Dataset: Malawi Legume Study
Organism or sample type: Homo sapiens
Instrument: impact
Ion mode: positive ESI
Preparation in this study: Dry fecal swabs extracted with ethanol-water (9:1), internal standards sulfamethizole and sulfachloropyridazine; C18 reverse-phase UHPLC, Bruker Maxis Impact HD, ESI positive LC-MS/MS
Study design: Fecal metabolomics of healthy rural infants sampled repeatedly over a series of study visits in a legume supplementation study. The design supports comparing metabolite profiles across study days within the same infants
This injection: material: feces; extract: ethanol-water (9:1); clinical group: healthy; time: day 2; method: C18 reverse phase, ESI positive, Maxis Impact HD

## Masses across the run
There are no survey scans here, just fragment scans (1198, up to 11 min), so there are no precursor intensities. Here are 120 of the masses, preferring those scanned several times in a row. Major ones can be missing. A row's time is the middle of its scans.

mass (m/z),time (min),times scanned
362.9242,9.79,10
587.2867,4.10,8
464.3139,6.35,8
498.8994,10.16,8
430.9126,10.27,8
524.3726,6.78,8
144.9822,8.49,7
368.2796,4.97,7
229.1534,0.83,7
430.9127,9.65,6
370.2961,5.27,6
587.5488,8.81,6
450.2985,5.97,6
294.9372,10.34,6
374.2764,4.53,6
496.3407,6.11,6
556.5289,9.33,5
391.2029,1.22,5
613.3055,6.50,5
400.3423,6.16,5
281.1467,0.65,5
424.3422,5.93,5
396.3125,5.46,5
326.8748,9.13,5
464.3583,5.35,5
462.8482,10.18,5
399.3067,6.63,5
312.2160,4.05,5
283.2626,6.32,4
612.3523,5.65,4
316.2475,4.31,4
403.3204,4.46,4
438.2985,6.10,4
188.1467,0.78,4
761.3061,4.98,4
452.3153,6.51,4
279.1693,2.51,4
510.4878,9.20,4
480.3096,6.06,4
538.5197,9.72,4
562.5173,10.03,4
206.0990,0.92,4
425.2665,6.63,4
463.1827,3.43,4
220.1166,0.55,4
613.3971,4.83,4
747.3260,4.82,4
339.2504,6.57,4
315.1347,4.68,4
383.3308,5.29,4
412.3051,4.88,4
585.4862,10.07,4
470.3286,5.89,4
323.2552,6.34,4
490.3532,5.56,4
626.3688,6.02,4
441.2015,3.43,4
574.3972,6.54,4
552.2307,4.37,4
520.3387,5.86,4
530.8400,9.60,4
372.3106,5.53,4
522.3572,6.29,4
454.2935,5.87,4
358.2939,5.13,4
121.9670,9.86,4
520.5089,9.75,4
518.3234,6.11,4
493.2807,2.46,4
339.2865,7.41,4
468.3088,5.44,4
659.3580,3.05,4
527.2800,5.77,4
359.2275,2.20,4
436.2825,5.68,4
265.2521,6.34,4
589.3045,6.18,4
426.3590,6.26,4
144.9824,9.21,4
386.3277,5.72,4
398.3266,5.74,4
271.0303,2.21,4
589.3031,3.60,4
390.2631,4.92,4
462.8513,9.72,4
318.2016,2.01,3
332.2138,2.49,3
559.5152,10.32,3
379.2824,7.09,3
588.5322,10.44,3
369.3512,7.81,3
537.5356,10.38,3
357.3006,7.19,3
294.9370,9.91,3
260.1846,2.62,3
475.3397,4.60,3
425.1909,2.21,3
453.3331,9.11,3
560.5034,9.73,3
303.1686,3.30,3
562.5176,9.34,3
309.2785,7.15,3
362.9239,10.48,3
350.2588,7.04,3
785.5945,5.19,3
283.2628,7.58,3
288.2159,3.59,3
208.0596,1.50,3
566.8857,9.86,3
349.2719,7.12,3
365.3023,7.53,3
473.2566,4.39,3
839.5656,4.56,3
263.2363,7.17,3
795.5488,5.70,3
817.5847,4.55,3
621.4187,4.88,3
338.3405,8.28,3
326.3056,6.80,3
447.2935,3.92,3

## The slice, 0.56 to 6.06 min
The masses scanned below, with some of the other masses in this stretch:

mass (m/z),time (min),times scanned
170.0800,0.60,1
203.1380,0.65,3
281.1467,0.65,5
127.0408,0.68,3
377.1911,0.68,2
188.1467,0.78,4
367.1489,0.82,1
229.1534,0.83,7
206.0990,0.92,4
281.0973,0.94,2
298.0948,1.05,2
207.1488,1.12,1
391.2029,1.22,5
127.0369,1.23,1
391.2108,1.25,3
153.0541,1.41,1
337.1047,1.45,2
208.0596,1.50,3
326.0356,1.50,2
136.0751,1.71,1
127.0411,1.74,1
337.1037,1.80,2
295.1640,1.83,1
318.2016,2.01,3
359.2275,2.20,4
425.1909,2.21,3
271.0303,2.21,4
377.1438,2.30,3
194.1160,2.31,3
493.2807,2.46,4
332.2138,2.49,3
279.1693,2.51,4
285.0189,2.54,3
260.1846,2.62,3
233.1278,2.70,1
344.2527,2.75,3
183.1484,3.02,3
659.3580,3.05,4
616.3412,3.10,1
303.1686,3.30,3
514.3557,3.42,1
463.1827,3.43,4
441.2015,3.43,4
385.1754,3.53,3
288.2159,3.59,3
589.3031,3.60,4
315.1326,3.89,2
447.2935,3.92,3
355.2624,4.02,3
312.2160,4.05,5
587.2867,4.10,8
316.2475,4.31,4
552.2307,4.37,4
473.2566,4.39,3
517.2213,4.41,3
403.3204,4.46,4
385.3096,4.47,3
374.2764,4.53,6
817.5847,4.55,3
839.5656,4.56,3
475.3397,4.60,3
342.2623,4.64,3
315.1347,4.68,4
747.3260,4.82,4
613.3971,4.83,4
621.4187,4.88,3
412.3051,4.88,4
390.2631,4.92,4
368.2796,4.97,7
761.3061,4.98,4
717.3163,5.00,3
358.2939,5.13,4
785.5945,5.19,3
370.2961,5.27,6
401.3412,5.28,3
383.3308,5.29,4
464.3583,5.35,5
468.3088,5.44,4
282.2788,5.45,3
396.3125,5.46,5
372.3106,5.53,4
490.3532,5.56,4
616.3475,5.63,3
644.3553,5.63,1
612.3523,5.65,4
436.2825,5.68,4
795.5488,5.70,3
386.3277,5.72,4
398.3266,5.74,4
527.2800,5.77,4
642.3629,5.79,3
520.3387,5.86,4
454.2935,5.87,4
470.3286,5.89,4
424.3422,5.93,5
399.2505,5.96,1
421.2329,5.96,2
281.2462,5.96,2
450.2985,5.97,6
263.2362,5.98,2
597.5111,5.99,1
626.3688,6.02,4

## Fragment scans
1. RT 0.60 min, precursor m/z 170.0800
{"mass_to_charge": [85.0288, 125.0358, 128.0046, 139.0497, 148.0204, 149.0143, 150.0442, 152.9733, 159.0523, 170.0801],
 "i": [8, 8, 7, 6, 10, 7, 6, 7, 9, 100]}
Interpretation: Composition C8H12NO3+; not identified further. This scan alone may not settle the call.

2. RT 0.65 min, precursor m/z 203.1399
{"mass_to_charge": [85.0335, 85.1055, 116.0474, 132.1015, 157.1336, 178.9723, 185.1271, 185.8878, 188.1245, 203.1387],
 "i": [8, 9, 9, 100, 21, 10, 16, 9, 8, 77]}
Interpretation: Precursor loses CH2O2 to 157.1336. Assigned product ions: 185.1271 C9H17N2O2+, 157.1336 C8H17N2O+, 132.1015 C6H14NO2+. C9H19N2O3+; most likely C9H18N2O3 as [M+H]+. No structure assigned. (p = 0.85).
Structure candidates for C9H18N2O3 [M+H]+, most likely first: Ala-Ile, CCC(C)C(NC(=O)C(C)N)C(=O)O 0.10; Ala-Leu, CC(C)CC(NC(=O)C(C)N)C(=O)O 0.05; not listed 0.85

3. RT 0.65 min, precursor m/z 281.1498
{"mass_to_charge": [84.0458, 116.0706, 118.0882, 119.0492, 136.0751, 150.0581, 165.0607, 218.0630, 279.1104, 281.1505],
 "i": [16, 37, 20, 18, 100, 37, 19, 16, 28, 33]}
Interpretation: Peaks explained: 136.0751 C8H10NO+, 119.0492 C8H7O+, 118.0882 C5H12NO2+, 116.0706 C5H10NO2+, 84.0458 C4H6NO+. Best ion formula, uncertain: C14H21N2O4+. (p = 0.79) Likely class: Carboxylic acids and derivatives.

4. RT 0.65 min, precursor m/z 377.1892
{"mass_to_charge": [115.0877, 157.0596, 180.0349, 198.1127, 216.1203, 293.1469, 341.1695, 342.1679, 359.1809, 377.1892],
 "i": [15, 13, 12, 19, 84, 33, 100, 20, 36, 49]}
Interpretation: Precursor loses H2O to 359.1809, 2 H2O to 341.1695. Low-mass fragments fit 115.0877 C5H11N2O+. Ranked ion formulas (unconfirmed): C20H29N2O3S+, score 0.45.

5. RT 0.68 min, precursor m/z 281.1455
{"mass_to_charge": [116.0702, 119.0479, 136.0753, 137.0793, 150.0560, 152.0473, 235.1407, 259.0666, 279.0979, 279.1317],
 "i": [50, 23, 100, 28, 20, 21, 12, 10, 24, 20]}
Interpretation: Precursor loses CH2O2 to 235.1407. Low-mass fragments fit 116.0702 C5H10NO2+.

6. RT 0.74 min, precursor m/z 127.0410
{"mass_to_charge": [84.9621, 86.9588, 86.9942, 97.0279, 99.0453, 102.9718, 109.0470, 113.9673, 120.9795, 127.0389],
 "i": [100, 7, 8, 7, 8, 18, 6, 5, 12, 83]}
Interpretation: Likely inorganic or metal-containing ion. This scan alone may not settle the call. (p = 0.75)

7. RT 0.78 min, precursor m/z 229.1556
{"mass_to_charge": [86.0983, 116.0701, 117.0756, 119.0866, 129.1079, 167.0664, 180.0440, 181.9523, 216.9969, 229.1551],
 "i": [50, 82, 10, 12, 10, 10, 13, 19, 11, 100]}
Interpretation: Fragments: 119.0866 C9H11+, 116.0701 C5H10NO2+, 86.0983 C5H12N+. Best ion formula, uncertain: C11H21N2O3+. (p = 0.55) Likely class: Carboxylic acids and derivatives.

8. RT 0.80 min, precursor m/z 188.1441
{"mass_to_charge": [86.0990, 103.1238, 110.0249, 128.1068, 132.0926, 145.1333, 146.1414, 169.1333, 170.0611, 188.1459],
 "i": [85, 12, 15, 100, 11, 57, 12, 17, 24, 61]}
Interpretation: Unassigned.

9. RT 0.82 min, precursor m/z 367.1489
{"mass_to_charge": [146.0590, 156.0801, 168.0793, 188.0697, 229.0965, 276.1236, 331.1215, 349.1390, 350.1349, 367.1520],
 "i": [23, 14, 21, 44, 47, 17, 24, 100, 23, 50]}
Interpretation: Precursor loses H2O to 349.1390. [M+H]+ of C17H22N2O7; a weak lead is 1-beta-D-Glucopyranosyl-L-tryptophan, NC(Cc1cn(C2OC(CO)C(O)C(O)C2O)c2ccccc12)C(=O)O or something close to it. This scan alone may not settle the call. (p = 0.65).
Structure candidates for C17H22N2O7 [M+H]+, most likely first: 1-beta-D-Glucopyranosyl-L-tryptophan, NC(Cc1cn(C2OC(CO)C(O)C(O)C2O)c2ccccc12)C(=O)O 0.29; Tryptophan 2-C-mannoside, NC(Cc1c(C2OC(CO)C(O)C(O)C2O)[nH]c2ccccc12)C(=O)O 0.05; NC(Cc1c[nH]c2ccccc12)C(=O)OC1C(O)OC(CO)C(O)C1O 0.05; NC(Cc1c[nH]c2ccccc12)C(=O)OC(C=O)C(O)C(O)C(O)CO 0.03; not listed 0.58

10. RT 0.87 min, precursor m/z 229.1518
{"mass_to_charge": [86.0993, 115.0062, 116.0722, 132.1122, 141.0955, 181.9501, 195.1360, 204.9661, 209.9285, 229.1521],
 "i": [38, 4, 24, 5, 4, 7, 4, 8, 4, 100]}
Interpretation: Unassigned.

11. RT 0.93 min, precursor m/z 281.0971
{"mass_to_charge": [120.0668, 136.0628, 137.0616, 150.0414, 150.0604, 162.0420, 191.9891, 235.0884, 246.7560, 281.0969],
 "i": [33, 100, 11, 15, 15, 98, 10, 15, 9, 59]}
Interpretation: Fragments: 162.0420 C6H4N5O+, 136.0628 C5H6N5+. Best ion formula, uncertain: C10H13N6O4+. (p = 0.55).
Structure candidates for C10H12N6O4 [M+H]+, most likely first: 3-hydroxy-2-(7H-purin-6-ylcarbamoylamino)butanoic acid, CC(O)C(NC(=O)Nc1ncnc2nc[nH]c12)C(=O)O 0.22; 5-(6-aminopurin-9-yl)-3,4-dihydroxyoxolane-2-carboxamide, NC(=O)C1OC(n2cnc3c(N)ncnc32)C(O)C1O 0.04; CC(O)C(NC(=O)Nc1ncnc2[nH]ncc12)C(=O)O 0.04; not listed 0.70

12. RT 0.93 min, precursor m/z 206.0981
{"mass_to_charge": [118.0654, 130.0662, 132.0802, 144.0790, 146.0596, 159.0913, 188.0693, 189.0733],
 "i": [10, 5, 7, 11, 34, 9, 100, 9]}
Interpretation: Best ion formula, uncertain: C15H12N+. May be an in-source fragment. Much of the strong signal is not assigned to this ion.

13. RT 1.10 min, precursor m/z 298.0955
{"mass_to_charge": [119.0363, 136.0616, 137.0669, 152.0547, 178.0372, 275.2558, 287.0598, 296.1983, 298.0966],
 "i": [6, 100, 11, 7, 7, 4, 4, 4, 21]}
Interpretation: Fragment formulas: 178.0372 C6H4N5O2+, 152.0547 C8H10NS+, 136.0616 C5H6N5+, 119.0363 C5H3N4+. Tentatively 5'-methylthioadenosine, CSCC1OC(n2cnc3c(N)ncnc32)C(O)C1O (C11H15N5O3S, [M+H]+). (p = 0.56).
Structure candidates for C11H15N5O3S [M+H]+, most likely first: 5'-methylthioadenosine, CSCC1OC(n2cnc3c(N)ncnc32)C(O)C1O 0.56; CSC1C(O)C(CO)OC1n1cnc2c(N)ncnc21 0.11; CC1(n2cnc3c(N)ncnc32)OC(CO)C(O)C1S 0.03; not listed 0.30

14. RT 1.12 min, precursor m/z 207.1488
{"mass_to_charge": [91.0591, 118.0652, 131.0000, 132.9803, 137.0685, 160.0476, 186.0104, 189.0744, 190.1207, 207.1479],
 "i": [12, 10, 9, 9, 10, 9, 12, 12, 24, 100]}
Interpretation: Composition C12H19N2O+; not identified further. This scan alone may not settle the call.

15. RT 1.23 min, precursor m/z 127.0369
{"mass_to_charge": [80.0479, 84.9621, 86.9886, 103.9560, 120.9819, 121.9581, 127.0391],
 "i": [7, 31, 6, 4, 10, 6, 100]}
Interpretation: Likely inorganic or metal-containing ion. This scan alone may not settle the call. (p = 0.73)

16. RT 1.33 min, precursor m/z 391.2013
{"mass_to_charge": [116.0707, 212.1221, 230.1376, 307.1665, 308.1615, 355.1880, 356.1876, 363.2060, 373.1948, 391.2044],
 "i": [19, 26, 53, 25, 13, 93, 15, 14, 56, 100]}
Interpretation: Precursor loses CO to 363.2060. Peaks explained: 373.1948 C24H25N2O2+, 363.2060 C23H27N2O2+, 116.0707 C5H10NO2+. Best ion formula, uncertain: C24H27N2O3+.

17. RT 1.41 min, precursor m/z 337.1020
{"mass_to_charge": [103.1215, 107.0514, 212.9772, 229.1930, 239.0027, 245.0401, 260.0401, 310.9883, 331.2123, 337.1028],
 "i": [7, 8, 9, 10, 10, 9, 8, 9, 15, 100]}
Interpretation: Best ion formula, uncertain: C19H17N2O2S+. This scan alone may not settle the call.

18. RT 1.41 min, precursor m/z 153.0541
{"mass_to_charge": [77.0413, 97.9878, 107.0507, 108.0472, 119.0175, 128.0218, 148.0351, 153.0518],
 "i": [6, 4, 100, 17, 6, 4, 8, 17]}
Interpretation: [M+H]+ of C8H8O3, probably 4-hydroxyphenylacetic acid, O=C(O)Cc1ccc(O)cc1. (p = 0.70).
Structure candidates for C8H8O3 [M+H]+, most likely first: 4-hydroxyphenylacetic acid, O=C(O)Cc1ccc(O)cc1 0.70; not listed 0.30

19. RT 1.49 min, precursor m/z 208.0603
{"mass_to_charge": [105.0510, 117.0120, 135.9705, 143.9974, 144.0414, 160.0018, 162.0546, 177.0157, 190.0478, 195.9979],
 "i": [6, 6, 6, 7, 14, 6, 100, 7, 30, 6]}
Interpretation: Precursor loses CH2O2 to 162.0546. C10H10NO4+; most likely C10H9NO4 as [M+H]+. No structure assigned. (p = 0.78)

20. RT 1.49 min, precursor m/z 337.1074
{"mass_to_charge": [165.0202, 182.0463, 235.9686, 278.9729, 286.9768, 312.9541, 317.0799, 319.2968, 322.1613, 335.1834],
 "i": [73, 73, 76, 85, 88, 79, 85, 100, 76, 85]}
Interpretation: Best ion formula, uncertain: C18H18NaO5+. This ion alone may not settle the call.

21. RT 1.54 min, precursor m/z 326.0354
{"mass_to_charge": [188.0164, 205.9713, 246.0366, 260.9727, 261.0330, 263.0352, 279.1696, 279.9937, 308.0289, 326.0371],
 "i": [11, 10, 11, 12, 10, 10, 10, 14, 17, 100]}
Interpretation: Precursor loses C2H6O to 279.9937. Best ion formula, uncertain: C11H12N5O3S2+. This scan alone may not settle the call.

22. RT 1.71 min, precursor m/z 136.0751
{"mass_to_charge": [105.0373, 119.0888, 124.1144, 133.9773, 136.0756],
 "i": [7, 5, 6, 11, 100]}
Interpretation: Composition C8H10NO+; not identified further. This scan alone may not settle the call.

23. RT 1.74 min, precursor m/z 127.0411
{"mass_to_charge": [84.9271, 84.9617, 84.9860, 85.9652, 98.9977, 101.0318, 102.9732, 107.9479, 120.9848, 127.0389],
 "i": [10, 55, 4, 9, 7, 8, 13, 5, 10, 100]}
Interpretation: Likely inorganic or metal-containing ion. This scan alone may not settle the call. (p = 0.59)

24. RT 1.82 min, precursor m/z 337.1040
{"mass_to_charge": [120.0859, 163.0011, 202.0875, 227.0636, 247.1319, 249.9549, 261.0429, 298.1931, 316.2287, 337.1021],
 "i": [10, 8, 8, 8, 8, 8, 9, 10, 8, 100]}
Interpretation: Composition C18H18NaO5+; not identified further. This ion alone may not settle the call.

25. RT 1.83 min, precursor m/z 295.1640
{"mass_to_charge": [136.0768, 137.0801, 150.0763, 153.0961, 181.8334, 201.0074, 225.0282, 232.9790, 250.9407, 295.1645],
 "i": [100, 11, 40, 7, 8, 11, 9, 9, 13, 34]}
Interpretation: Fragment formulas: 150.0763 C5H12NO4+, 136.0768 C8H10NO+. Best ion formula, uncertain: C15H23N2O4+. (p = 0.59)

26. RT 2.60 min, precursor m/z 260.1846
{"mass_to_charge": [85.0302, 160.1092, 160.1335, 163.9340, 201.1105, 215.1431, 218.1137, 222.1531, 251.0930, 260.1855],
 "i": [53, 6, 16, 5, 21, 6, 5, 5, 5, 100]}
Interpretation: Assigned ions: 201.1105 C10H17O4+, 160.1335 C8H18NO2+, 85.0302 C4H5O2+. Composition C13H26NO4+; not identified further. (p = 0.96)

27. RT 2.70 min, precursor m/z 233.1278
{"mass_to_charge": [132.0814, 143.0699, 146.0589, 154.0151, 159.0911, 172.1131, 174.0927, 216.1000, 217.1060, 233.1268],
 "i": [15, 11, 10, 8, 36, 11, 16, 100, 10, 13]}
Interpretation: Composition C13H17N2O2+; not identified further. This scan alone may not settle the call.

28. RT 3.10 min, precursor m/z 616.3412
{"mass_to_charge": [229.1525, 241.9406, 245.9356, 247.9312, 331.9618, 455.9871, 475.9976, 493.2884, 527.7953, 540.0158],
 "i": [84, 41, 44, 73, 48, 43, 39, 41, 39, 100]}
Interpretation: Not annotated.

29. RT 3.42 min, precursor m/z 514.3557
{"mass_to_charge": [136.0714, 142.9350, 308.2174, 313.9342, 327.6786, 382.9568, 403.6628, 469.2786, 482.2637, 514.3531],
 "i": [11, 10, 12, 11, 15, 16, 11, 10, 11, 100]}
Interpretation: Best ion formula, uncertain: C29H49NNaO5+. This ion alone may not settle the call.

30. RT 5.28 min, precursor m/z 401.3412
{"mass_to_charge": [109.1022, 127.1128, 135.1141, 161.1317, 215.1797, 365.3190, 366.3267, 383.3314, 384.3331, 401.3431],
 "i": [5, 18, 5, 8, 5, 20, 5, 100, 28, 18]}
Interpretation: Precursor loses H2O to 383.3314, 2 H2O to 365.3190. Peaks explained: 383.3314 C27H43O+, 365.3190 C27H41+, 161.1317 C12H17+, 127.1128 C8H15O+. [M+H]+ of C27H44O2; a weak lead is 24-oxocholesterol (LMST01010133), CC(C)C(=O)CCC(C)C1CCC2C3CC=C4CC(O)CCC4(C)C3CCC12C or something close to it. (p = 0.58).
Structure candidates for C27H44O2 [M+H]+, most likely first: 24-oxocholesterol (LMST01010133), CC(C)C(=O)CCC(C)C1CCC2C3CC=C4CC(O)CCC4(C)C3CCC12C 0.27; not listed 0.73

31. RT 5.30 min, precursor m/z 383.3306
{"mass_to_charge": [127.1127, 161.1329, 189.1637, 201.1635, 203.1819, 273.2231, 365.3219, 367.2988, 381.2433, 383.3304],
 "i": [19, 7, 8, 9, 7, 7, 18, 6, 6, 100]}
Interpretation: Appears at about the same time as scan 30, and the two masses fit one molecule, C27H44O2, as [M+H]+ there and [M+H-H2O]+ here. That would make the ion C27H43O+.

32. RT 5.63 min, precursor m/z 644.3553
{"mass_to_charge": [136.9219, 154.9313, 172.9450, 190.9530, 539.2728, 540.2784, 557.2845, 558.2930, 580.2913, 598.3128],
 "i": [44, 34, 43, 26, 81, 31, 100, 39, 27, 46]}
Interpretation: Precursor loses C2H6O to 598.3128.

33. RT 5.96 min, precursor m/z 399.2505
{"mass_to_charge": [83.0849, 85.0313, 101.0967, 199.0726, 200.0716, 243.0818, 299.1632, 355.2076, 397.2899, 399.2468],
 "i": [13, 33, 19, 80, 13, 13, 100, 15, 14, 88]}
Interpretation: Likely Tri(butoxyethyl)phosphate, CCCCOCCOP(=O)(OCCOCCCC)OCCOCCCC or a close isomer (C18H39O7P, [M+H]+). (p = 0.88).
Structure candidates for C18H39O7P [M+H]+, most likely first: Tri(butoxyethyl)phosphate, CCCCOCCOP(=O)(OCCOCCCC)OCCOCCCC 0.57; tris[1-(2-methylpropoxy)ethyl] phosphate, CC(C)COC(C)OP(=O)(OC(C)OCC(C)C)OC(C)OCC(C)C 0.11; not listed 0.32

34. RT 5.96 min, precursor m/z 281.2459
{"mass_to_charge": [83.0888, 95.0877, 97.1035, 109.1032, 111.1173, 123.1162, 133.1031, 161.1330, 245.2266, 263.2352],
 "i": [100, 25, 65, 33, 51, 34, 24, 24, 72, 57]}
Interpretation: Precursor loses H2O to 263.2352, 2 H2O to 245.2266. Fragment formulas: 263.2352 C18H31O+, 245.2266 C18H29+. Composition C18H33O2+; not identified further. (p = 1.00)

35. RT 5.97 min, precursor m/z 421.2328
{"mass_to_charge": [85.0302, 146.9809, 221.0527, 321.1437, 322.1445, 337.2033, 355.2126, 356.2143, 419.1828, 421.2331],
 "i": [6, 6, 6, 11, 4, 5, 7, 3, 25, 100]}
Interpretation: Comes out with scan 33, and together they fit one molecule, C18H39O7P, as [M+H]+ there and [M+Na]+ here. That would make the ion C18H39NaO7P+.

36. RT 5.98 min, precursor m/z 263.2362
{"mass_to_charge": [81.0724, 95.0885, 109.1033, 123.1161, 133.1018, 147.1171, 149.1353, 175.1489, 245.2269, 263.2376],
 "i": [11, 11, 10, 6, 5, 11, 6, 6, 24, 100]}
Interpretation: Precursor loses H2O to 245.2269. C18H31O+; most likely C18H32O2 as [M+H-H2O]+. No structure assigned. (p = 0.79)

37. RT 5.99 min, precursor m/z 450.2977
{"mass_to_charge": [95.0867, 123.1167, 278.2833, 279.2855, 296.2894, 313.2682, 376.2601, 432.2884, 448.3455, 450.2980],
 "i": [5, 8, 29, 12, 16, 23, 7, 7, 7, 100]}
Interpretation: Precursor loses H2O to 432.2884. Assigned ions: 432.2884 C22H43NO5P+, 376.2601 C19H39NO4P+, 278.2833 C19H36N+, 123.1167 C9H15+, 95.0867 C7H11+. Tentatively the lipid LPE O-17:2 (C22H44NO6P, [M+H]+). (p = 0.62)

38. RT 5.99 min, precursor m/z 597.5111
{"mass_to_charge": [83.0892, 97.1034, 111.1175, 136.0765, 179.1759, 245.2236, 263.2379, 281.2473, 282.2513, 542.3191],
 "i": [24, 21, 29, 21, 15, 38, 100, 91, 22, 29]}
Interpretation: Composition C36H69O6+; not identified further. This scan alone may not settle the call. (p = 0.92)

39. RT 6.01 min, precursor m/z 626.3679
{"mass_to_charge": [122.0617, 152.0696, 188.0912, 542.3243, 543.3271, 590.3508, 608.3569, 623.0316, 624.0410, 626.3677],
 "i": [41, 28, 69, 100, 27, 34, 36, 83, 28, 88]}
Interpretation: Precursor loses H2O to 608.3569, 2 H2O to 590.3508.

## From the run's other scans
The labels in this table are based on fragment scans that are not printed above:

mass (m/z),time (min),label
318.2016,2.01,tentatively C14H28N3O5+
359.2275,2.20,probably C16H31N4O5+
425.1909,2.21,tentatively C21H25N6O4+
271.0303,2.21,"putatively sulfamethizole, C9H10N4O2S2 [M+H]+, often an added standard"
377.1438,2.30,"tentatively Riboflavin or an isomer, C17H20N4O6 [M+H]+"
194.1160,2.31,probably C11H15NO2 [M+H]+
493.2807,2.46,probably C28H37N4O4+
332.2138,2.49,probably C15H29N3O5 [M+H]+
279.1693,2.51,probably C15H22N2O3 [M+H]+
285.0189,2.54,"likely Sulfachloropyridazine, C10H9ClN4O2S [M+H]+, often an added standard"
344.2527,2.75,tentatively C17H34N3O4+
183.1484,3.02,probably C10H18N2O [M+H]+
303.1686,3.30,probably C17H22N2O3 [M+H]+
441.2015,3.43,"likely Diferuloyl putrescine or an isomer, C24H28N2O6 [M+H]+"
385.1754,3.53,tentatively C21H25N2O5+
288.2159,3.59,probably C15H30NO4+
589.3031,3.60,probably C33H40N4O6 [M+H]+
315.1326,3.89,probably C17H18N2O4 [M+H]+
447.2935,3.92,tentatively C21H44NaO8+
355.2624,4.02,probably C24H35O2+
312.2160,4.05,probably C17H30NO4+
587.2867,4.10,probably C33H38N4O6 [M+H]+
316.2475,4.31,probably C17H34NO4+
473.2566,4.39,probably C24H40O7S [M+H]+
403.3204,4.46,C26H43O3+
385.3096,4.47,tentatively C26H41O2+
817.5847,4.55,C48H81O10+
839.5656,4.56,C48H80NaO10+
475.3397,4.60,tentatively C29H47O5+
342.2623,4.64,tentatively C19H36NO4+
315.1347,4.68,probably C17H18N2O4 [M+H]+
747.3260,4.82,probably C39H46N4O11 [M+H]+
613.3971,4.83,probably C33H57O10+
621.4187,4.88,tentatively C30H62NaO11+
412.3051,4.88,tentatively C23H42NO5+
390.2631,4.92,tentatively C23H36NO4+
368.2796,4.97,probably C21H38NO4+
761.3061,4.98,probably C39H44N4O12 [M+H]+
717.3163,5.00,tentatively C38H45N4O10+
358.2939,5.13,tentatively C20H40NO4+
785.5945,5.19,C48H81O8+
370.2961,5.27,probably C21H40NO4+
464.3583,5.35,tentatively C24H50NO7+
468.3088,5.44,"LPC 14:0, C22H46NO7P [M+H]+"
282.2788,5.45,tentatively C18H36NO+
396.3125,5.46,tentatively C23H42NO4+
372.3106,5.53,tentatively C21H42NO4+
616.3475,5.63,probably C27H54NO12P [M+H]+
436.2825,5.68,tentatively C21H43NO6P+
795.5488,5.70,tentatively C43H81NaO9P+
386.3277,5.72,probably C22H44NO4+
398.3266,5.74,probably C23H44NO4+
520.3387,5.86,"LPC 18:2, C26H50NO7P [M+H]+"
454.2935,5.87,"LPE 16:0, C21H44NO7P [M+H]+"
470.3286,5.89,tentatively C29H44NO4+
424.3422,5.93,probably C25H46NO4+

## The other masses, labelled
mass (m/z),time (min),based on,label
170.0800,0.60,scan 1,probably C8H12NO3+
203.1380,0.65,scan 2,probably C9H18N2O3 [M+H]+
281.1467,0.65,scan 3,tentatively C14H21N2O4+
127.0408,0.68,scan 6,probably an inorganic or metal-containing ion
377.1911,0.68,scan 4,no label
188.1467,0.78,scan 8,no label
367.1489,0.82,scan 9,"tentatively 1-beta-D-Glucopyranosyl-L-tryptophan or an isomer, C17H22N2O7 [M+H]+"
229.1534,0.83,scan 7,tentatively C11H21N2O3+
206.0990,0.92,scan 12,tentatively C15H12N+ (the spectrum may be mixed)
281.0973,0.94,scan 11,tentatively C10H13N6O4+
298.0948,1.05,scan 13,"tentatively 5'-methylthioadenosine, C11H15N5O3S [M+H]+"
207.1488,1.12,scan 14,probably C12H19N2O+
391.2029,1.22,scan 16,tentatively C24H27N2O3+
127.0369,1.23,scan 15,probably an inorganic or metal-containing ion
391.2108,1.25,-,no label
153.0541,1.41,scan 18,"likely 4-hydroxyphenylacetic acid, C8H8O3 [M+H]+"
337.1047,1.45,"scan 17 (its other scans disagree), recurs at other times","tentatively C19H17N2O2S+ (perhaps background, or a peak's tail)"
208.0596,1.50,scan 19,probably C10H9NO4 [M+H]+
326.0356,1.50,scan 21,tentatively C11H12N5O3S2+
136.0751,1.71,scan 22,probably C8H10NO+
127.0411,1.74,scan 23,probably an inorganic or metal-containing ion
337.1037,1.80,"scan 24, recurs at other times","probably C18H18NaO5+ (perhaps background, or a peak's tail)"
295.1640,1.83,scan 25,tentatively C15H23N2O4+
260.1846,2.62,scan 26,C13H26NO4+
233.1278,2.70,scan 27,probably C13H17N2O2+
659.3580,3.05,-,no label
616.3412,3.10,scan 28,no label
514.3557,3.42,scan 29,tentatively C29H49NNaO5+
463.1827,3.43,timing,probably [M+Na]+ of the molecule that gives 441.2015 (likely Diferuloyl putrescine or an isomer)
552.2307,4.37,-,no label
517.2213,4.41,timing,probably [M+2Na-H]+ of the molecule that gives 473.2566 (C24H40O7S)
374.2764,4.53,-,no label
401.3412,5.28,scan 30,"tentatively 24-oxocholesterol (LMST01010133) or an isomer, C27H44O2 [M+H]+"
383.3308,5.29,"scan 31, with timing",probably [M+H-H2O]+ of the molecule that gives 401.3412 (tentatively 24-oxocholesterol (LMST01010133) or an isomer)
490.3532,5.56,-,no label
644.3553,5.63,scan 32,no label
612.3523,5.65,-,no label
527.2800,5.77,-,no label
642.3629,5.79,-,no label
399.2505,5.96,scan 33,"likely Tri(butoxyethyl)phosphate or an isomer, C18H39O7P [M+H]+, usually a lab contaminant"
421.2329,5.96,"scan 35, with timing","probably [M+Na]+ of the molecule that gives 399.2505 (likely Tri(butoxyethyl)phosphate or an isomer), usually a lab contaminant"
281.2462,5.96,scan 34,C18H33O2+
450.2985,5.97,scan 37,"tentatively LPE O-17:2, C22H44NO6P [M+H]+"
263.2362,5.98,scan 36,probably C18H32O2 [M+H-H2O]+
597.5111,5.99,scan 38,probably C36H69O6+
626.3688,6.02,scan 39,no label

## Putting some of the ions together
- At 3.43 min, 2 masses probably come from one molecule, likely Diferuloyl putrescine or an isomer (C24H28N2O6): 441.2015 [M+H]+ and 463.1827 [M+Na]+.
- At 4.39 min, 2 masses probably come from one molecule, C24H40O7S: 473.2566 [M+H]+ and 517.2213 [M+2Na-H]+.
- At 5.28 min, 2 masses probably come from one molecule, tentatively 24-oxocholesterol (LMST01010133) or an isomer (C27H44O2): 401.3412 [M+H]+ and 383.3308 [M+H-H2O]+.
- At 5.96 min, 2 masses probably come from one molecule, likely Tri(butoxyethyl)phosphate or an isomer (C18H39O7P), usually a lab contaminant: 399.2505 [M+H]+ and 421.2329 [M+Na]+.